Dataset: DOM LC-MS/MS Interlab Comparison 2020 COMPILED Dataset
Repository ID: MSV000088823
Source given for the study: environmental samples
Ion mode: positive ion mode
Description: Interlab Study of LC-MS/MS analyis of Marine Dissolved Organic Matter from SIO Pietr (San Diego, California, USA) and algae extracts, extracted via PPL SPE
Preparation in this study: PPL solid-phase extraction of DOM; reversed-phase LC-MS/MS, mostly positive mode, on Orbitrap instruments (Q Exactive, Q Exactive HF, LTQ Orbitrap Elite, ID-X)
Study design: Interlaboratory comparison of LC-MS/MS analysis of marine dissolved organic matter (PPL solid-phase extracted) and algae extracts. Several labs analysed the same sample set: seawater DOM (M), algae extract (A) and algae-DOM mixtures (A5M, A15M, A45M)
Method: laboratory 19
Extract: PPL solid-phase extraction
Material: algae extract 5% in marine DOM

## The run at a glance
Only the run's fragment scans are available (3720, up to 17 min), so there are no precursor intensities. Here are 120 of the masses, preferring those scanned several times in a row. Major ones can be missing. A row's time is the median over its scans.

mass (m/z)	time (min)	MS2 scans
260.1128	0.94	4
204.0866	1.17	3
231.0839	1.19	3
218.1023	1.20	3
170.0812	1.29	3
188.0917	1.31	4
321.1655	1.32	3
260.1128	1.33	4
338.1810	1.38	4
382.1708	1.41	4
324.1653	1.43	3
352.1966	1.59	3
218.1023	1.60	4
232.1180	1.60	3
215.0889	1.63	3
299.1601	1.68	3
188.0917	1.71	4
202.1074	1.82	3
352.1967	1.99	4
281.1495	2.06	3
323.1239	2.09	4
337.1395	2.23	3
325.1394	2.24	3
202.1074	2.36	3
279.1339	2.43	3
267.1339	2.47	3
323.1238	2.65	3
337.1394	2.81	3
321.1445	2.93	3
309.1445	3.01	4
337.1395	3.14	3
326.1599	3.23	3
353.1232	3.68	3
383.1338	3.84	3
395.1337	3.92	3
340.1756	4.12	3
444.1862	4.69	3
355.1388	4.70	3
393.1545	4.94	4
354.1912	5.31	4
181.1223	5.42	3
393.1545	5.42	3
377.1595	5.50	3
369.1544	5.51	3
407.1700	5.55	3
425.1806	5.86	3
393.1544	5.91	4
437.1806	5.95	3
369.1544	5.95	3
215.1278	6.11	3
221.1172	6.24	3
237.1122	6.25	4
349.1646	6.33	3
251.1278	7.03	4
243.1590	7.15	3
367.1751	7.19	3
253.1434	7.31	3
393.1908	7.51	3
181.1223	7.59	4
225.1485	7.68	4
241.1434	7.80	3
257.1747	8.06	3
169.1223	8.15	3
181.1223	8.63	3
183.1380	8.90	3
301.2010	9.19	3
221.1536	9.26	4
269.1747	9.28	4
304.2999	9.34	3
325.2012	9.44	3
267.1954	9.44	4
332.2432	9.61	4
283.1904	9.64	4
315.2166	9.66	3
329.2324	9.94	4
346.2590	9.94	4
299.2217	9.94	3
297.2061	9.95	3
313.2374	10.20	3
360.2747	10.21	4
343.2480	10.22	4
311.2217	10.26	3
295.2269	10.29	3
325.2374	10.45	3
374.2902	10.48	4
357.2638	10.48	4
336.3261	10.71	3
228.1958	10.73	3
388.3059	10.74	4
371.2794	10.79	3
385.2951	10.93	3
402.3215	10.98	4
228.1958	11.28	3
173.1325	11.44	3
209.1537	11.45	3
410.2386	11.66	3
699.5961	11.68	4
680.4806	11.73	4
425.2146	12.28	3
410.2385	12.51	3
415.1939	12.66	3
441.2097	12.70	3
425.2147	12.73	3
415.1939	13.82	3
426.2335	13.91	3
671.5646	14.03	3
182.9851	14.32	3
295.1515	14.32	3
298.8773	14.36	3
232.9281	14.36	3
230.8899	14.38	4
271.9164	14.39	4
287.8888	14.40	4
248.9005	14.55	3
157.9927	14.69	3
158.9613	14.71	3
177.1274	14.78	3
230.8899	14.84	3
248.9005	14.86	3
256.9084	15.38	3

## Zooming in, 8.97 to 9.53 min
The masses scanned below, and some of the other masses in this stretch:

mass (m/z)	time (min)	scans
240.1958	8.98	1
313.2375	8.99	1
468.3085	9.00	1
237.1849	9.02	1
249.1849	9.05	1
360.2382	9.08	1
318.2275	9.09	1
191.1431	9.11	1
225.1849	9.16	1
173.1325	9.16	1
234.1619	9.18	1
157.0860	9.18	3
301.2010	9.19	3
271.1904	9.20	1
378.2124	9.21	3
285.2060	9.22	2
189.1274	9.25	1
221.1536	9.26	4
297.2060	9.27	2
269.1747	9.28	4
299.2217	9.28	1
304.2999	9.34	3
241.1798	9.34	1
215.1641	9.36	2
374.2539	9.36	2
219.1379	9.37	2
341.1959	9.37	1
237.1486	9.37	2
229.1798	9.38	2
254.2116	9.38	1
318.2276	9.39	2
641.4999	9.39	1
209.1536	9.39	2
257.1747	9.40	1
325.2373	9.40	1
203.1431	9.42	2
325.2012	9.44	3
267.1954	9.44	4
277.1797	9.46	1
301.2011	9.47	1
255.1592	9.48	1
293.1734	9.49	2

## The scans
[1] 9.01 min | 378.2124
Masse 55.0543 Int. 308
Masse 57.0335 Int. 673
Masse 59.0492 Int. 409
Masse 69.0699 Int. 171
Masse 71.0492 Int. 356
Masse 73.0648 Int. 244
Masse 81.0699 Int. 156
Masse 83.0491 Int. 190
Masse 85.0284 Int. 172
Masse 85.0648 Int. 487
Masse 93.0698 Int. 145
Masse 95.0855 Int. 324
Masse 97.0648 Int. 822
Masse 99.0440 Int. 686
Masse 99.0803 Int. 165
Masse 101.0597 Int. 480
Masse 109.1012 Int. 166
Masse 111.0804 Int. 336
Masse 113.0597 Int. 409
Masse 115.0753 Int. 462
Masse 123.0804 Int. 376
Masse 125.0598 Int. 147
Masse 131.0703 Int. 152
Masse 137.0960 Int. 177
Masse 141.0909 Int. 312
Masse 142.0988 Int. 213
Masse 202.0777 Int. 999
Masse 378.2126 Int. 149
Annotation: Likely formula C17H28O8 ([M+NH4]+, ion C17H32NO8+).
Assigned peaks:
  378.2126 C17H32NO8+ precursor
  141.0909 C8H13O2+
  137.0960 C9H13O+
  131.0703 C6H11O3+
  125.0598 C7H9O2+
  115.0753 C6H11O2+
  113.0597 C6H9O2+
  111.0804 C7H11O+
  109.1012 C8H13+
  101.0597 C5H9O2+
  99.0803 C6H11O+
  99.0440 C5H7O2+
  97.0648 C6H9O+
  95.0855 C7H11+
  93.0698 C7H9+
  85.0648 C5H9O+
  85.0284 C4H5O2+
  83.0491 C5H7O+
  81.0699 C6H9+
  73.0648 C4H9O+
  71.0492 C4H7O+
  69.0699 C5H9+
  59.0492 C3H7O+
  57.0335 C3H5O+
  55.0543 C4H7+
Chance of each structure for C17H28O8 [M+NH4]+:
  13% C(OCC(COCC1CO1)(COCC1CO1)COCC1CO1)C1CO1
  87% none of these

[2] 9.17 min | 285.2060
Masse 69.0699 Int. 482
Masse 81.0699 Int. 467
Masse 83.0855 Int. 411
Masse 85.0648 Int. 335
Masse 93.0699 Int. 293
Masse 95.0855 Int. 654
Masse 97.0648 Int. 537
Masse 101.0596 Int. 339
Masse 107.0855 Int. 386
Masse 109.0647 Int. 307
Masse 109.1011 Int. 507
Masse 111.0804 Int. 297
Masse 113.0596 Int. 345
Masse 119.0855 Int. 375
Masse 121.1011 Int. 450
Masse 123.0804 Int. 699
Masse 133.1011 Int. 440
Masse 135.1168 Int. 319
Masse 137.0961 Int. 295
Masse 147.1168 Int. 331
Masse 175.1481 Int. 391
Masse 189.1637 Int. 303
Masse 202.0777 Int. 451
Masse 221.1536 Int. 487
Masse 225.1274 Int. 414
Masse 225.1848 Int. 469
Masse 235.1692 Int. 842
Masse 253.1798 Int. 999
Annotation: Likely formula C16H28O4 ([M+H]+, ion C16H29O4+).
Assigned peaks:
  253.1798 C15H25O3+ loss of CH4O
  235.1692 C15H23O2+
  225.1848 C14H25O2+ loss of C2H4O2
  221.1536 C14H21O2+
  189.1637 C14H21+
  175.1481 C13H19+
  147.1168 C11H15+
  137.0961 C9H13O+ loss of C7H16O3
  135.1168 C10H15+ loss of C6H14O4
  133.1011 C10H13+
  119.0855 C9H11+
  113.0596 C6H9O2+ loss of C10H20O2
  111.0804 C7H11O+ loss of C9H18O3
  109.1011 C8H13+ loss of C8H16O4
  109.0647 C7H9O+ loss of C9H20O3
  107.0855 C8H11+ loss of C8H18O4
  101.0596 C5H9O2+ loss of C11H20O2
  97.0648 C6H9O+ loss of C10H20O3
  95.0855 C7H11+ loss of C9H18O4
  93.0699 C7H9+ loss of C9H20O4
  85.0648 C5H9O+
  83.0855 C6H11+
  81.0699 C6H9+
  69.0699 C5H9+

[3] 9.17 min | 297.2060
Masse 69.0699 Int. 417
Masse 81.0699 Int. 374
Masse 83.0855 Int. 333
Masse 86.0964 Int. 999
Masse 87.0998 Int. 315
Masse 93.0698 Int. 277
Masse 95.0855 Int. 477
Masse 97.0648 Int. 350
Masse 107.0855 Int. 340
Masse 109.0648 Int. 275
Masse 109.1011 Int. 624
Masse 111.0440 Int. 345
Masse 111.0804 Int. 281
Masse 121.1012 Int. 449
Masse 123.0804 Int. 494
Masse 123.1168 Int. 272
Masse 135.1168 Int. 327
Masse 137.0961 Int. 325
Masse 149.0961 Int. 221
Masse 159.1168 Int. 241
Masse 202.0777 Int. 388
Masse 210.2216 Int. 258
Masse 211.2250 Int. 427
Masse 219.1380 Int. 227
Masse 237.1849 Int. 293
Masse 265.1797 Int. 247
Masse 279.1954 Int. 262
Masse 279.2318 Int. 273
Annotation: Precursor loses H2O to 279.1954, CH4O to 265.1797, C2H4O2 to 237.1849. Low-mass fragments fit 149.0961 C10H13O+, 137.0961 C9H13O+, 135.1168 C10H15+, 123.1168 C9H15+, 111.0804 C7H11O+, 111.0440 C6H7O2+, 109.1011 C8H13+, 109.0648 C7H9O+, 107.0855 C8H11+, 97.0648 C6H9O+, 95.0855 C7H11+, 93.0698 C7H9+, 86.0964 C5H12N+, 83.0855 C6H11+, 81.0699 C6H9+, 69.0699 C5H9+.

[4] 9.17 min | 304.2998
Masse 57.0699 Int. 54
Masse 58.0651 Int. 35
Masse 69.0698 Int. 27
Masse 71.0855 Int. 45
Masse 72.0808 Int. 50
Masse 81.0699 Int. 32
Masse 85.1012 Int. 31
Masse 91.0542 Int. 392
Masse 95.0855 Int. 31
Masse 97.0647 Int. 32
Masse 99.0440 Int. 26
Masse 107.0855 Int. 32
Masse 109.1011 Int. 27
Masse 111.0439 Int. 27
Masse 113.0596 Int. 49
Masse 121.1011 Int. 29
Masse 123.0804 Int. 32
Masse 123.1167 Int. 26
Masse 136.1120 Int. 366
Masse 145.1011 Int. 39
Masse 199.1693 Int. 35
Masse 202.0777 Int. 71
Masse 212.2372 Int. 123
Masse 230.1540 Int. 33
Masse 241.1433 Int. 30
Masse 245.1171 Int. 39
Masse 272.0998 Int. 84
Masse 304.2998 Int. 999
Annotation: Composition C21H38N+; not identified further.
Assigned peaks:
  304.2998 C21H38N+ precursor
  212.2372 C14H30N+ loss of C7H8
  145.1011 C11H13+
  136.1120 C9H14N+ loss of C12H24
  123.1167 C9H15+ loss of C12H23N
  109.1011 C8H13+ loss of C13H25N
  107.0855 C8H11+ loss of C13H27N
  95.0855 C7H11+
  91.0542 C7H7+
  85.1012 C6H13+
  81.0699 C6H9+
  72.0808 C4H10N+
  71.0855 C5H11+
  69.0698 C5H9+
  58.0651 C3H8N+
  57.0699 C4H9+

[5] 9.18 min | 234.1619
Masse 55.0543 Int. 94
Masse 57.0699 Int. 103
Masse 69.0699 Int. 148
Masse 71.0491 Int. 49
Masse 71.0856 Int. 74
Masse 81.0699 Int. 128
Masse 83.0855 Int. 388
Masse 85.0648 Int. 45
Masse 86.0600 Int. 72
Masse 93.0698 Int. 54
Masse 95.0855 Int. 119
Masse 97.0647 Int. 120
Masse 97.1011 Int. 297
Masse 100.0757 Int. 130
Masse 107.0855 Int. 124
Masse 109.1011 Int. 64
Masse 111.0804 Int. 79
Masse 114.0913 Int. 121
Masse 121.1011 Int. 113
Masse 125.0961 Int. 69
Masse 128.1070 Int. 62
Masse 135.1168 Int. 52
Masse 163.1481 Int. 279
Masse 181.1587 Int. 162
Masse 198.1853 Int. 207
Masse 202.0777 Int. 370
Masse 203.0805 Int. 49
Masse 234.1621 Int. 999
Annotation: [M+H]+ of C12H24ClNO; a weak lead is 12-chlorododecanamide, NC(=O)CCCCCCCCCCCCl or something close to it. A better scan would help confirm this.
Assigned peaks:
  234.1621 C12H25ClNO+ precursor
  198.1853 C12H24NO+ loss of HCl
  128.1070 C7H14NO+ loss of C5H11Cl
  125.0961 C8H13O+
  114.0913 C6H12NO+ loss of C6H13Cl
  111.0804 C7H11O+
  109.1011 C8H13+
  107.0855 C8H11+
  100.0757 C5H10NO+ loss of C7H15Cl
  97.1011 C7H13+ loss of C5H12ClNO
  97.0647 C6H9O+
  95.0855 C7H11+
  93.0698 C7H9+
  86.0600 C4H8NO+ loss of C8H17Cl
  85.0648 C5H9O+ loss of C7H16ClN
  83.0855 C6H11+ loss of C6H14ClNO
  81.0699 C6H9+
  71.0856 C5H11+ loss of C7H14ClNO
  71.0491 C4H7O+ loss of C8H18ClN
  69.0699 C5H9+ loss of C7H16ClNO
  57.0699 C4H9+ loss of C8H16ClNO
  55.0543 C4H7+ loss of C8H18ClNO

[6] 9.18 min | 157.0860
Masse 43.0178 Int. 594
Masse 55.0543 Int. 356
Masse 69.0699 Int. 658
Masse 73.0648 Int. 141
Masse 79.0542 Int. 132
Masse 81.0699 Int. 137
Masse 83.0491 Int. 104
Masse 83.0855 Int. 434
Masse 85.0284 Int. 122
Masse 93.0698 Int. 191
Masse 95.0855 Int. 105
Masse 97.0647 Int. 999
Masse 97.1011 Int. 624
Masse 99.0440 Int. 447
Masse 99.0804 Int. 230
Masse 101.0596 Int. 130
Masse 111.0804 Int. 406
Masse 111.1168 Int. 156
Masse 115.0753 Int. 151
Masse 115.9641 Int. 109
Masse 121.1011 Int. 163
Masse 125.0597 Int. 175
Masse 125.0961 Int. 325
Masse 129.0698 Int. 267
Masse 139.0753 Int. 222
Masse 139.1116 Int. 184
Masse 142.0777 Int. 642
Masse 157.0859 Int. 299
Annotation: Likely formula C8H12O3 ([M+H]+, ion C8H13O3+).
Assigned peaks:
  157.0859 C8H13O3+ precursor
  139.0753 C8H11O2+ loss of H2O
  125.0597 C7H9O2+ loss of CH4O
  115.0753 C6H11O2+ loss of C2H2O
  111.0804 C7H11O+ loss of CH2O2
  101.0596 C5H9O2+ loss of C3H4O
  99.0804 C6H11O+ loss of C2H2O2
  99.0440 C5H7O2+ loss of C3H6O
  97.0647 C6H9O+ loss of C2H4O2
  95.0855 C7H11+ loss of CH2O3
  93.0698 C7H9+ loss of CH2O2 + H2O
  85.0284 C4H5O2+ loss of C4H8O
  83.0855 C6H11+ loss of C2H2O3
  83.0491 C5H7O+ loss of C3H6O2
  81.0699 C6H9+ loss of C2H4O3
  79.0542 C6H7+ loss of C2H6O3
  73.0648 C4H9O+ loss of C4H4O2
  69.0699 C5H9+ loss of C3H4O3
  55.0543 C4H7+ loss of C4H6O3
  43.0178 C2H3O+ loss of C6H10O2

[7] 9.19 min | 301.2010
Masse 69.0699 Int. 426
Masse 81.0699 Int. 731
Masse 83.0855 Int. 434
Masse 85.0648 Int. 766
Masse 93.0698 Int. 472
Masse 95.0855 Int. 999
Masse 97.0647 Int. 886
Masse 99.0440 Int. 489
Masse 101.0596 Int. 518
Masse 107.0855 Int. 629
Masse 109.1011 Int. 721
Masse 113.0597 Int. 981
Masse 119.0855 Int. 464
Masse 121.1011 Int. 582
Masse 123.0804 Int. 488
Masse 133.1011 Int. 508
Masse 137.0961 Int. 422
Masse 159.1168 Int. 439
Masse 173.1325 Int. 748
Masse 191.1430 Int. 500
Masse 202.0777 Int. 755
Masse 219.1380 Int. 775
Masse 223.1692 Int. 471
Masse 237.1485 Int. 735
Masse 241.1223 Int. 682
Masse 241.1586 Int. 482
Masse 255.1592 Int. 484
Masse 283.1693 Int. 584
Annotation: Likely formula C16H28O5 ([M+H]+, ion C16H29O5+).
Assigned peaks:
  255.1592 C14H23O4+ loss of C2H6O
  237.1485 C14H21O3+
  223.1692 C14H23O2+ loss of C2H6O3
  219.1380 C14H19O2+
  191.1430 C13H19O+
  173.1325 C13H17+
  159.1168 C12H15+
  137.0961 C9H13O+ loss of C7H16O4
  133.1011 C10H13+
  119.0855 C9H11+
  113.0597 C6H9O2+ loss of C10H20O3
  109.1011 C8H13+ loss of C8H16O5
  107.0855 C8H11+ loss of C8H18O5
  101.0596 C5H9O2+
  99.0440 C5H7O2+
  97.0647 C6H9O+
  95.0855 C7H11+
  93.0698 C7H9+
  85.0648 C5H9O+
  83.0855 C6H11+
  81.0699 C6H9+
  69.0699 C5H9+

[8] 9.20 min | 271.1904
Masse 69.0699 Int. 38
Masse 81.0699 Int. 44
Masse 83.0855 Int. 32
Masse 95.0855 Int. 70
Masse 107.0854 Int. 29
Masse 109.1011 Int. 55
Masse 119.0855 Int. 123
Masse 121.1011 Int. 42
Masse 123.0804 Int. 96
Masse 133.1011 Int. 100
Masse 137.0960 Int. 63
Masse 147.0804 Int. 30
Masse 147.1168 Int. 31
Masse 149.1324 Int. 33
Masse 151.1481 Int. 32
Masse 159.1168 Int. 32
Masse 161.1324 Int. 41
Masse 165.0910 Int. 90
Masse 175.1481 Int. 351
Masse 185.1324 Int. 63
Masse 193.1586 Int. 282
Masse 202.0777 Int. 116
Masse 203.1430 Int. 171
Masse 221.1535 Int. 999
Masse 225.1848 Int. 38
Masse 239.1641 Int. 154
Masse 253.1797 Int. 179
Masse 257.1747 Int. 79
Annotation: A weak lead: FA 14:2;O2 methyl ester, C15H26O4, [M+H]+.
Assigned peaks:
  257.1747 C14H25O4+ loss of CH2
  253.1797 C15H25O3+ loss of H2O
  239.1641 C14H23O3+ loss of CH4O
  221.1535 C14H21O2+
  203.1430 C14H19O+
  193.1586 C13H21O+ loss of C2H6O3
  185.1324 C14H17+
  175.1481 C13H19+
  161.1324 C12H17+
  137.0960 C9H13O+ loss of C6H14O3
  133.1011 C10H13+
  119.0855 C9H11+
  109.1011 C8H13+ loss of C7H14O4
  95.0855 C7H11+ loss of C8H16O4
  81.0699 C6H9+ loss of C9H18O4

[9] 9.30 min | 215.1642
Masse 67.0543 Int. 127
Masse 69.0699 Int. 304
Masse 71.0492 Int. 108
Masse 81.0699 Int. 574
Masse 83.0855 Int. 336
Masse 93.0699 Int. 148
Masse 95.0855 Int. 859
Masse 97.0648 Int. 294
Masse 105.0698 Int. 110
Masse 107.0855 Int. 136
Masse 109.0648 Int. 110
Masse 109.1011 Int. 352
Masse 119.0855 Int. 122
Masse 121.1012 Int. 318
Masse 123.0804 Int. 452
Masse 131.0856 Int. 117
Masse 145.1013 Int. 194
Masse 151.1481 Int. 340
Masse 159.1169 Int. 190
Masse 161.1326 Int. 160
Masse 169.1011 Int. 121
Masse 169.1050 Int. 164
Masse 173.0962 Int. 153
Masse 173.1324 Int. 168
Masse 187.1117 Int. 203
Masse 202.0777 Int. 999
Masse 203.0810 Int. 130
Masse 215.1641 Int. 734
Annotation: Likely formula C12H22O3 ([M+H]+, ion C12H23O3+).
Assigned peaks:
  215.1641 C12H23O3+ precursor
  161.1326 C12H17+ loss of 3 H2O
  151.1481 C11H19+ loss of CH2O2 + H2O
  145.1013 C11H13+
  131.0856 C10H11+
  119.0855 C9H11+
  109.1011 C8H13+ loss of C4H10O3
  109.0648 C7H9O+
  107.0855 C8H11+
  105.0698 C8H9+
  97.0648 C6H9O+ loss of C6H14O2
  95.0855 C7H11+ loss of C5H12O3
  93.0699 C7H9+
  83.0855 C6H11+ loss of C6H12O3
  81.0699 C6H9+ loss of C6H14O3
  71.0492 C4H7O+ loss of C8H16O2
  69.0699 C5H9+ loss of C7H14O3
  67.0543 C5H7+ loss of C7H16O3

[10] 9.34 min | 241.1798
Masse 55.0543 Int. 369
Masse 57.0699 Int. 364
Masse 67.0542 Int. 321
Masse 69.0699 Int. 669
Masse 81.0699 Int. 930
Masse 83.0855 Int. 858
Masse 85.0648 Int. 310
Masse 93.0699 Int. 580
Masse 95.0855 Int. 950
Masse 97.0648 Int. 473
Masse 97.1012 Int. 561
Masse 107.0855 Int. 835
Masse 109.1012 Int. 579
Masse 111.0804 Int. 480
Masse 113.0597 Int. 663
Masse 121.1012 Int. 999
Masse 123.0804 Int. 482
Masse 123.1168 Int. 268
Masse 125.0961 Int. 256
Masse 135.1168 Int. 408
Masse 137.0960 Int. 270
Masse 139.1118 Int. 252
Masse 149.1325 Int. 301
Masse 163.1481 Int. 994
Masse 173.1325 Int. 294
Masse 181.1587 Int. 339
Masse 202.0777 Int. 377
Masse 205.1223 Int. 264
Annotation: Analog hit: 5-Dodecanolide | CCCCCCCC1CCCC(=O)O1 | [M+H]+ | delta +42.0106 | +C2H2O. Formula C14H24O3, [M+H]+. Likely change: an acetyl group added. The link is tentative.
Assigned peaks:
  181.1587 C12H21O+ loss of C2H4O2
  163.1481 C12H19+ loss of C2H6O3
  139.1118 C9H15O+ loss of C5H10O2
  137.0960 C9H13O+ loss of C5H12O2
  135.1168 C10H15+ loss of C4H10O3
  125.0961 C8H13O+ loss of C6H12O2
  123.1168 C9H15+ loss of C5H10O3
  111.0804 C7H11O+ loss of C7H14O2
  109.1012 C8H13+ loss of C6H12O3
  107.0855 C8H11+ loss of C6H14O3
  97.1012 C7H13+ loss of C7H12O3
  97.0648 C6H9O+ loss of C8H16O2
  95.0855 C7H11+ loss of C7H14O3
  93.0699 C7H9+ loss of C7H16O3
  85.0648 C5H9O+ loss of C9H16O2
  83.0855 C6H11+ loss of C8H14O3
  81.0699 C6H9+ loss of C8H16O3
  69.0699 C5H9+ loss of C9H16O3
  67.0542 C5H7+ loss of C9H18O3
  57.0699 C4H9+ loss of C10H16O3
  55.0543 C4H7+ loss of C10H18O3

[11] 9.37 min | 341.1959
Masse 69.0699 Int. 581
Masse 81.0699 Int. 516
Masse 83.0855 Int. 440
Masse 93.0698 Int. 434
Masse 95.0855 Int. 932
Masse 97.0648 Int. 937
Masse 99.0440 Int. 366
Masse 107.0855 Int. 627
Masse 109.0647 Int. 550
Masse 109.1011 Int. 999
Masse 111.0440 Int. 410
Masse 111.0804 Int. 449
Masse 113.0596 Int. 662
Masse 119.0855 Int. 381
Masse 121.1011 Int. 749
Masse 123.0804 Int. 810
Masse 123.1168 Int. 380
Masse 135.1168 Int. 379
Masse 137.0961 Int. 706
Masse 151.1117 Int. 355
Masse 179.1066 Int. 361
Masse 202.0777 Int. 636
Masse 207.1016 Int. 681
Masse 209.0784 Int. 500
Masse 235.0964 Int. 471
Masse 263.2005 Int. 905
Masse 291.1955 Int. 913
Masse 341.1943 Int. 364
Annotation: Ion formula probably C18H29O6+.
Assigned peaks:
  341.1943 C18H29O6+ precursor
  263.2005 C17H27O2+ loss of CH2O4
  207.1016 C12H15O3+ loss of C6H14O3
  179.1066 C11H15O2+ loss of C7H14O4
  151.1117 C10H15O+ loss of C8H14O5
  137.0961 C9H13O+
  135.1168 C10H15+
  123.1168 C9H15+
  119.0855 C9H11+
  113.0596 C6H9O2+
  111.0804 C7H11O+
  111.0440 C6H7O2+
  109.1011 C8H13+
  109.0647 C7H9O+
  107.0855 C8H11+
  99.0440 C5H7O2+
  97.0648 C6H9O+
  95.0855 C7H11+
  93.0698 C7H9+
  83.0855 C6H11+
  81.0699 C6H9+
  69.0699 C5H9+

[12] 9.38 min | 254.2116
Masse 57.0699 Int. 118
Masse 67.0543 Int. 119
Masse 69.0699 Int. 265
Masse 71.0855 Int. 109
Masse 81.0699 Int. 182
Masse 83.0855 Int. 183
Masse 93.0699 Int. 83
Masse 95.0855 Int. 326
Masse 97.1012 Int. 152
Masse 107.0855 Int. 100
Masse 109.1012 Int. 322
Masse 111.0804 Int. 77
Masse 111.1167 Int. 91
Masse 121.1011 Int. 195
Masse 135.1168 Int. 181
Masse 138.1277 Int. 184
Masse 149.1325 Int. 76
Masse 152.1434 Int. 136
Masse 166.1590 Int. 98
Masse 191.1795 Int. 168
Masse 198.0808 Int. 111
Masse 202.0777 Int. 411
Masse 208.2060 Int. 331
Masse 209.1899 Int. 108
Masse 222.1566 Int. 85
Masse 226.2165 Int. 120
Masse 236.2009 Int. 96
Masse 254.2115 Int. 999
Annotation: Composition C15H28NO2+; not identified further.
Assigned peaks:
  254.2115 C15H28NO2+ precursor
  236.2009 C15H26NO+ loss of H2O
  226.2165 C14H28NO+ loss of CO
  209.1899 C14H25O+ loss of CH3NO
  208.2060 C14H26N+ loss of CH2O2
  191.1795 C14H23+ loss of CH5NO2
  166.1590 C11H20N+ loss of C4H8O2
  152.1434 C10H18N+ loss of C5H10O2
  149.1325 C11H17+ loss of C4H11NO2
  138.1277 C9H16N+ loss of C6H12O2
  135.1168 C10H15+ loss of C5H13NO2
  111.1167 C8H15+ loss of C7H13NO2
  111.0804 C7H11O+ loss of C8H17NO
  109.1012 C8H13+ loss of C7H15NO2
  107.0855 C8H11+ loss of C7H17NO2
  97.1012 C7H13+ loss of C8H15NO2
  95.0855 C7H11+ loss of C8H17NO2
  93.0699 C7H9+ loss of C8H19NO2
  83.0855 C6H11+ loss of C9H17NO2
  81.0699 C6H9+ loss of C9H19NO2
  71.0855 C5H11+ loss of C10H17NO2
  69.0699 C5H9+ loss of C10H19NO2
  67.0543 C5H7+ loss of C10H21NO2
  57.0699 C4H9+ loss of C11H19NO2

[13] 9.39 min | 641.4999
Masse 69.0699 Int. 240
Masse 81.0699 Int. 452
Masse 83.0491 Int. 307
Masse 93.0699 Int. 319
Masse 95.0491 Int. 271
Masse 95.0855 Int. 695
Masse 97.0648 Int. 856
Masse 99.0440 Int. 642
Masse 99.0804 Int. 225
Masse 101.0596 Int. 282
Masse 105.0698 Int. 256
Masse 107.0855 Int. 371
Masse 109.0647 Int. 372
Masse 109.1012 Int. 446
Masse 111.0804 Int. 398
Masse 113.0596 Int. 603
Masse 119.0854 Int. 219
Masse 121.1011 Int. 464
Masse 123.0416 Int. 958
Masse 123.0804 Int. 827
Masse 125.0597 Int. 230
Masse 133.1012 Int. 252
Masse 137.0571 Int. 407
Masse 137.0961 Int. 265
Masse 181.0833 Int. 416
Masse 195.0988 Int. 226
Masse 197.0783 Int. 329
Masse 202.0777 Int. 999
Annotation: Ion formula probably C37H69O8+. A better scan would help confirm this.
Assigned peaks:
  137.0961 C9H13O+
  133.1012 C10H13+
  125.0597 C7H9O2+
  119.0854 C9H11+
  113.0596 C6H9O2+
  111.0804 C7H11O+
  109.1012 C8H13+
  109.0647 C7H9O+
  107.0855 C8H11+
  105.0698 C8H9+
  101.0596 C5H9O2+
  99.0804 C6H11O+
  99.0440 C5H7O2+
  97.0648 C6H9O+
  95.0855 C7H11+
  95.0491 C6H7O+
  93.0699 C7H9+
  83.0491 C5H7O+
  81.0699 C6H9+
  69.0699 C5H9+

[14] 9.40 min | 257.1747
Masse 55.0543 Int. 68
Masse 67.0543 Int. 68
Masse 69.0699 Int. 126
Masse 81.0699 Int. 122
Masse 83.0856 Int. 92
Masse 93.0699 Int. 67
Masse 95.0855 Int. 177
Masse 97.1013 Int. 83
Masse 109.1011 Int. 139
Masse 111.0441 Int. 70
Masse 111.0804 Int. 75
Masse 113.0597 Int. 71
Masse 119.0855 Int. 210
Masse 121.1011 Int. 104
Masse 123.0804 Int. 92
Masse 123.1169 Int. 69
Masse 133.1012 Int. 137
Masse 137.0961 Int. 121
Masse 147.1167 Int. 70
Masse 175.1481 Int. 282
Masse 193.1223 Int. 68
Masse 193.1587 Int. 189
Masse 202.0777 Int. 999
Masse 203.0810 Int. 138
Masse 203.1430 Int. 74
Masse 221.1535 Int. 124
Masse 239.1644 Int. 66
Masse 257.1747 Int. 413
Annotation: Likely formula C14H24O4 ([M+H]+, ion C14H25O4+).
Assigned peaks:
  257.1747 C14H25O4+ precursor
  239.1644 C14H23O3+ loss of H2O
  221.1535 C14H21O2+ loss of 2 H2O
  203.1430 C14H19O+ loss of 3 H2O
  193.1587 C13H21O+ loss of CH2O2 + H2O
  193.1223 C12H17O2+
  175.1481 C13H19+
  147.1167 C11H15+
  137.0961 C9H13O+ loss of C5H12O3
  133.1012 C10H13+
  123.1169 C9H15+ loss of C5H10O4
  119.0855 C9H11+
  113.0597 C6H9O2+ loss of C8H16O2
  111.0804 C7H11O+ loss of C7H14O3
  111.0441 C6H7O2+ loss of C8H18O2
  109.1011 C8H13+ loss of C6H12O4
  97.1013 C7H13+ loss of C7H12O4
  95.0855 C7H11+ loss of C7H14O4
  93.0699 C7H9+ loss of C7H16O4
  83.0856 C6H11+ loss of C8H14O4
  81.0699 C6H9+ loss of C8H16O4
  69.0699 C5H9+ loss of C9H16O4
  67.0543 C5H7+ loss of C9H18O4
  55.0543 C4H7+

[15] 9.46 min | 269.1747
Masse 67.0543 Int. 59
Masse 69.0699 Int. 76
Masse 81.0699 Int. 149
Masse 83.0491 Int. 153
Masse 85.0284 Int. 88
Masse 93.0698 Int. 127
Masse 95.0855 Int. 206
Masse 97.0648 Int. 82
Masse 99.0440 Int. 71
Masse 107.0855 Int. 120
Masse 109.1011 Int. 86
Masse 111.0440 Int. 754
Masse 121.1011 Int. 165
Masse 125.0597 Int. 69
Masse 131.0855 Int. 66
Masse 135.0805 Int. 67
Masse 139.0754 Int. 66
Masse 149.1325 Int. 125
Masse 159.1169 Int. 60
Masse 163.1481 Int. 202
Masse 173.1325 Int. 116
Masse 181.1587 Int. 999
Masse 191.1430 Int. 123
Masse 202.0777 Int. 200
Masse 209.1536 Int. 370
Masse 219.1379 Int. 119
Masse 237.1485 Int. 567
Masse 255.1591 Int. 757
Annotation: Composition C15H25O4+; not identified further.
Assigned peaks:
  255.1591 C14H23O4+ loss of CH2
  237.1485 C14H21O3+ loss of CH4O
  219.1379 C14H19O2+
  209.1536 C13H21O2+ loss of C2H4O2
  191.1430 C13H19O+ loss of C2H6O3
  181.1587 C12H21O+ loss of C3H4O3
  173.1325 C13H17+
  163.1481 C12H19+ loss of C3H6O4
  159.1169 C12H15+
  149.1325 C11H17+ loss of C4H8O4
  139.0754 C8H11O2+ loss of C7H14O2
  135.0805 C9H11O+ loss of C6H14O3
  131.0855 C10H11+
  125.0597 C7H9O2+ loss of C8H16O2
  111.0440 C6H7O2+ loss of C9H18O2
  109.1011 C8H13+ loss of C7H12O4
  107.0855 C8H11+ loss of C7H14O4
  99.0440 C5H7O2+ loss of C10H18O2
  97.0648 C6H9O+ loss of C9H16O3
  95.0855 C7H11+ loss of C8H14O4
  93.0698 C7H9+ loss of C8H16O4
  85.0284 C4H5O2+ loss of C11H20O2
  83.0491 C5H7O+ loss of C10H18O3
  81.0699 C6H9+ loss of C9H16O4
  69.0699 C5H9+
  67.0543 C5H7+

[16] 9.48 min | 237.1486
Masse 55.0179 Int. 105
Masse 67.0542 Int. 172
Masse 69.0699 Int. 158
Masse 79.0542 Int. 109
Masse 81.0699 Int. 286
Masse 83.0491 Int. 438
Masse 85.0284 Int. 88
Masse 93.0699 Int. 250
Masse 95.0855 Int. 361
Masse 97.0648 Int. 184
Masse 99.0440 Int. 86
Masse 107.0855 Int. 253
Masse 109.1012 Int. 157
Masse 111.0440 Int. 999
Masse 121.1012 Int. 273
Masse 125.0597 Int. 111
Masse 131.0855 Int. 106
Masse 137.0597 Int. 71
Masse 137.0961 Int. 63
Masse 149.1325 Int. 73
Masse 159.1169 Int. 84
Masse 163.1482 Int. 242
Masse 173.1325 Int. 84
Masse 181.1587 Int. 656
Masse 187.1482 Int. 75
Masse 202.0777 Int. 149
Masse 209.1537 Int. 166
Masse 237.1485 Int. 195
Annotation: Composition C14H21O3+; not identified further.
Assigned peaks:
  237.1485 C14H21O3+ precursor
  209.1537 C13H21O2+ loss of CO
  181.1587 C12H21O+ loss of C2O2
  173.1325 C13H17+ loss of CH2O2 + H2O
  163.1482 C12H19+ loss of C2H2O3
  159.1169 C12H15+ loss of C2H6O3
  149.1325 C11H17+ loss of C3H4O3
  137.0961 C9H13O+ loss of C5H8O2
  137.0597 C8H9O2+ loss of C6H12O
  131.0855 C10H11+ loss of C4H10O3
  125.0597 C7H9O2+ loss of C7H12O
  111.0440 C6H7O2+ loss of C8H14O
  109.1012 C8H13+ loss of C6H8O3
  107.0855 C8H11+ loss of C6H10O3
  99.0440 C5H7O2+ loss of C9H14O
  97.0648 C6H9O+ loss of C8H12O2
  95.0855 C7H11+ loss of C7H10O3
  93.0699 C7H9+ loss of C7H12O3
  85.0284 C4H5O2+ loss of C10H16O
  83.0491 C5H7O+ loss of C9H14O2
  81.0699 C6H9+ loss of C8H12O3
  79.0542 C6H7+ loss of C8H14O3
  69.0699 C5H9+ loss of C9H12O3
  67.0542 C5H7+ loss of C9H14O3
  55.0179 C3H3O+ loss of C11H18O2

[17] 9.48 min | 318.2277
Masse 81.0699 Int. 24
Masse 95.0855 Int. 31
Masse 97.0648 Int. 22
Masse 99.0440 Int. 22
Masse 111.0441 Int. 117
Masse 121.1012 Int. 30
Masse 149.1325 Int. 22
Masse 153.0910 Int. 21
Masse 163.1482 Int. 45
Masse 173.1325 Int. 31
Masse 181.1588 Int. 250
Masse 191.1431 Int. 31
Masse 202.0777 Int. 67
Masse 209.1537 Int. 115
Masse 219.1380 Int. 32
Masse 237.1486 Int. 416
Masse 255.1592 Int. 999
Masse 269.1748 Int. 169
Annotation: Likely formula C16H28O5 ([M+NH4]+, ion C16H32NO5+).
Assigned peaks:
  269.1748 C15H25O4+
  255.1592 C14H23O4+
  237.1486 C14H21O3+
  209.1537 C13H21O2+
  181.1588 C12H21O+ loss of C4H11NO4
  163.1482 C12H19+
  111.0441 C6H7O2+

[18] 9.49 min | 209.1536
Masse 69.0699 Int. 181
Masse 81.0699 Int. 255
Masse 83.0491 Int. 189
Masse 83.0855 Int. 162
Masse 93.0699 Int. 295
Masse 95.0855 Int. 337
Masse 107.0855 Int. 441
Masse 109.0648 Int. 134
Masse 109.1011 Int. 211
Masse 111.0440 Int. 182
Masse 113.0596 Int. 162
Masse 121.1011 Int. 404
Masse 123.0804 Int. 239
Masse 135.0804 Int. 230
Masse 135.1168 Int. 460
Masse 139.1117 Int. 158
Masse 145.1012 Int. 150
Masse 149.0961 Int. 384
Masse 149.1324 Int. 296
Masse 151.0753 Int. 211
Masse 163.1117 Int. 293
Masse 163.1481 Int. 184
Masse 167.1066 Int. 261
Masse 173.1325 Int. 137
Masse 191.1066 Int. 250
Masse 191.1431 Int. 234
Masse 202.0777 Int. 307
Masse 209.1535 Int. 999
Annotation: Composition C13H21O2+; not identified further.
Assigned peaks:
  209.1535 C13H21O2+ precursor
  191.1431 C13H19O+ loss of H2O
  173.1325 C13H17+ loss of 2 H2O
  167.1066 C10H15O2+ loss of C3H6
  163.1481 C12H19+ loss of CH2O2
  163.1117 C11H15O+ loss of C2H6O
  151.0753 C9H11O2+ loss of C4H10
  149.1324 C11H17+ loss of C2H4O2
  149.0961 C10H13O+ loss of C3H8O
  145.1012 C11H13+
  139.1117 C9H15O+ loss of C4H6O
  135.1168 C10H15+ loss of C3H6O2
  135.0804 C9H11O+ loss of C4H10O
  113.0596 C6H9O2+ loss of C7H12
  111.0440 C6H7O2+ loss of C7H14
  109.1011 C8H13+ loss of C5H8O2
  109.0648 C7H9O+ loss of C6H12O
  107.0855 C8H11+ loss of C5H10O2
  95.0855 C7H11+ loss of C6H10O2
  93.0699 C7H9+ loss of C6H12O2
  83.0855 C6H11+ loss of C7H10O2
  83.0491 C5H7O+ loss of C8H14O
  81.0699 C6H9+ loss of C7H12O2
  69.0699 C5H9+ loss of C8H12O2

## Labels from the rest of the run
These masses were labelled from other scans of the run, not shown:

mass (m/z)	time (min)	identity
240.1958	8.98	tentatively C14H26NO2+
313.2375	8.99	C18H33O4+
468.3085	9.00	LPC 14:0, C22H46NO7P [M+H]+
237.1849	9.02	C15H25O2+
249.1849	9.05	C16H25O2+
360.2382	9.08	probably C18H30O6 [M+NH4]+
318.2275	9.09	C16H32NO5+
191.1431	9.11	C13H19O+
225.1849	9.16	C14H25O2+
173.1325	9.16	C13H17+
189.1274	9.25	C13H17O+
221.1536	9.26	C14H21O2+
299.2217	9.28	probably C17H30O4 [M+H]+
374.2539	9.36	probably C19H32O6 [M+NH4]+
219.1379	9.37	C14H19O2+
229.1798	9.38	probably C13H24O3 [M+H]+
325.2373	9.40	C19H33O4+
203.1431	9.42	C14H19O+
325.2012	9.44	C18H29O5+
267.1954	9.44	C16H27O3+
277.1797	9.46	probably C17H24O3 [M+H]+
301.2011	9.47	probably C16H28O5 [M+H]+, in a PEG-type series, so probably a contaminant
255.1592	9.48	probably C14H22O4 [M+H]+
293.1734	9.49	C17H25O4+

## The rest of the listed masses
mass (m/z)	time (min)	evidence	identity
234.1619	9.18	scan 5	tentatively 12-chlorododecanamide or an isomer, C12H24ClNO [M+H]+
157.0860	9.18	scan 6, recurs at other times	probably C8H12O3 [M+H]+ (perhaps background, or a peak's tail)
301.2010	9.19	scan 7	probably C16H28O5 [M+H]+, in a PEG-type series, so probably a contaminant
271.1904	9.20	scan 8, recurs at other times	tentatively FA 14:2;O2 methyl ester, C15H26O4 [M+H]+ (perhaps background, or a peak's tail)
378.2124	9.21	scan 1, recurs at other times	probably C17H28O8 [M+NH4]+ (perhaps background, or a peak's tail)
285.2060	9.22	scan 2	probably C16H28O4 [M+H]+
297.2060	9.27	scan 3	unlabelled
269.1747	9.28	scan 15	C15H25O4+
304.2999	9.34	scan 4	C21H38N+
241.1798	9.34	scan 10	probably C14H24O3 [M+H]+
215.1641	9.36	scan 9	probably C12H22O3 [M+H]+
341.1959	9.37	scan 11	tentatively C18H29O6+
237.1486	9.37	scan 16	C14H21O3+
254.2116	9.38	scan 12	C15H28NO2+
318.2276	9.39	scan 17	probably C16H28O5 [M+NH4]+
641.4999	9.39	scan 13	tentatively C37H69O8+
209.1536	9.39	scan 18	C13H21O2+
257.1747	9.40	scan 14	probably C14H24O4 [M+H]+, in a PEG-type series, so probably a contaminant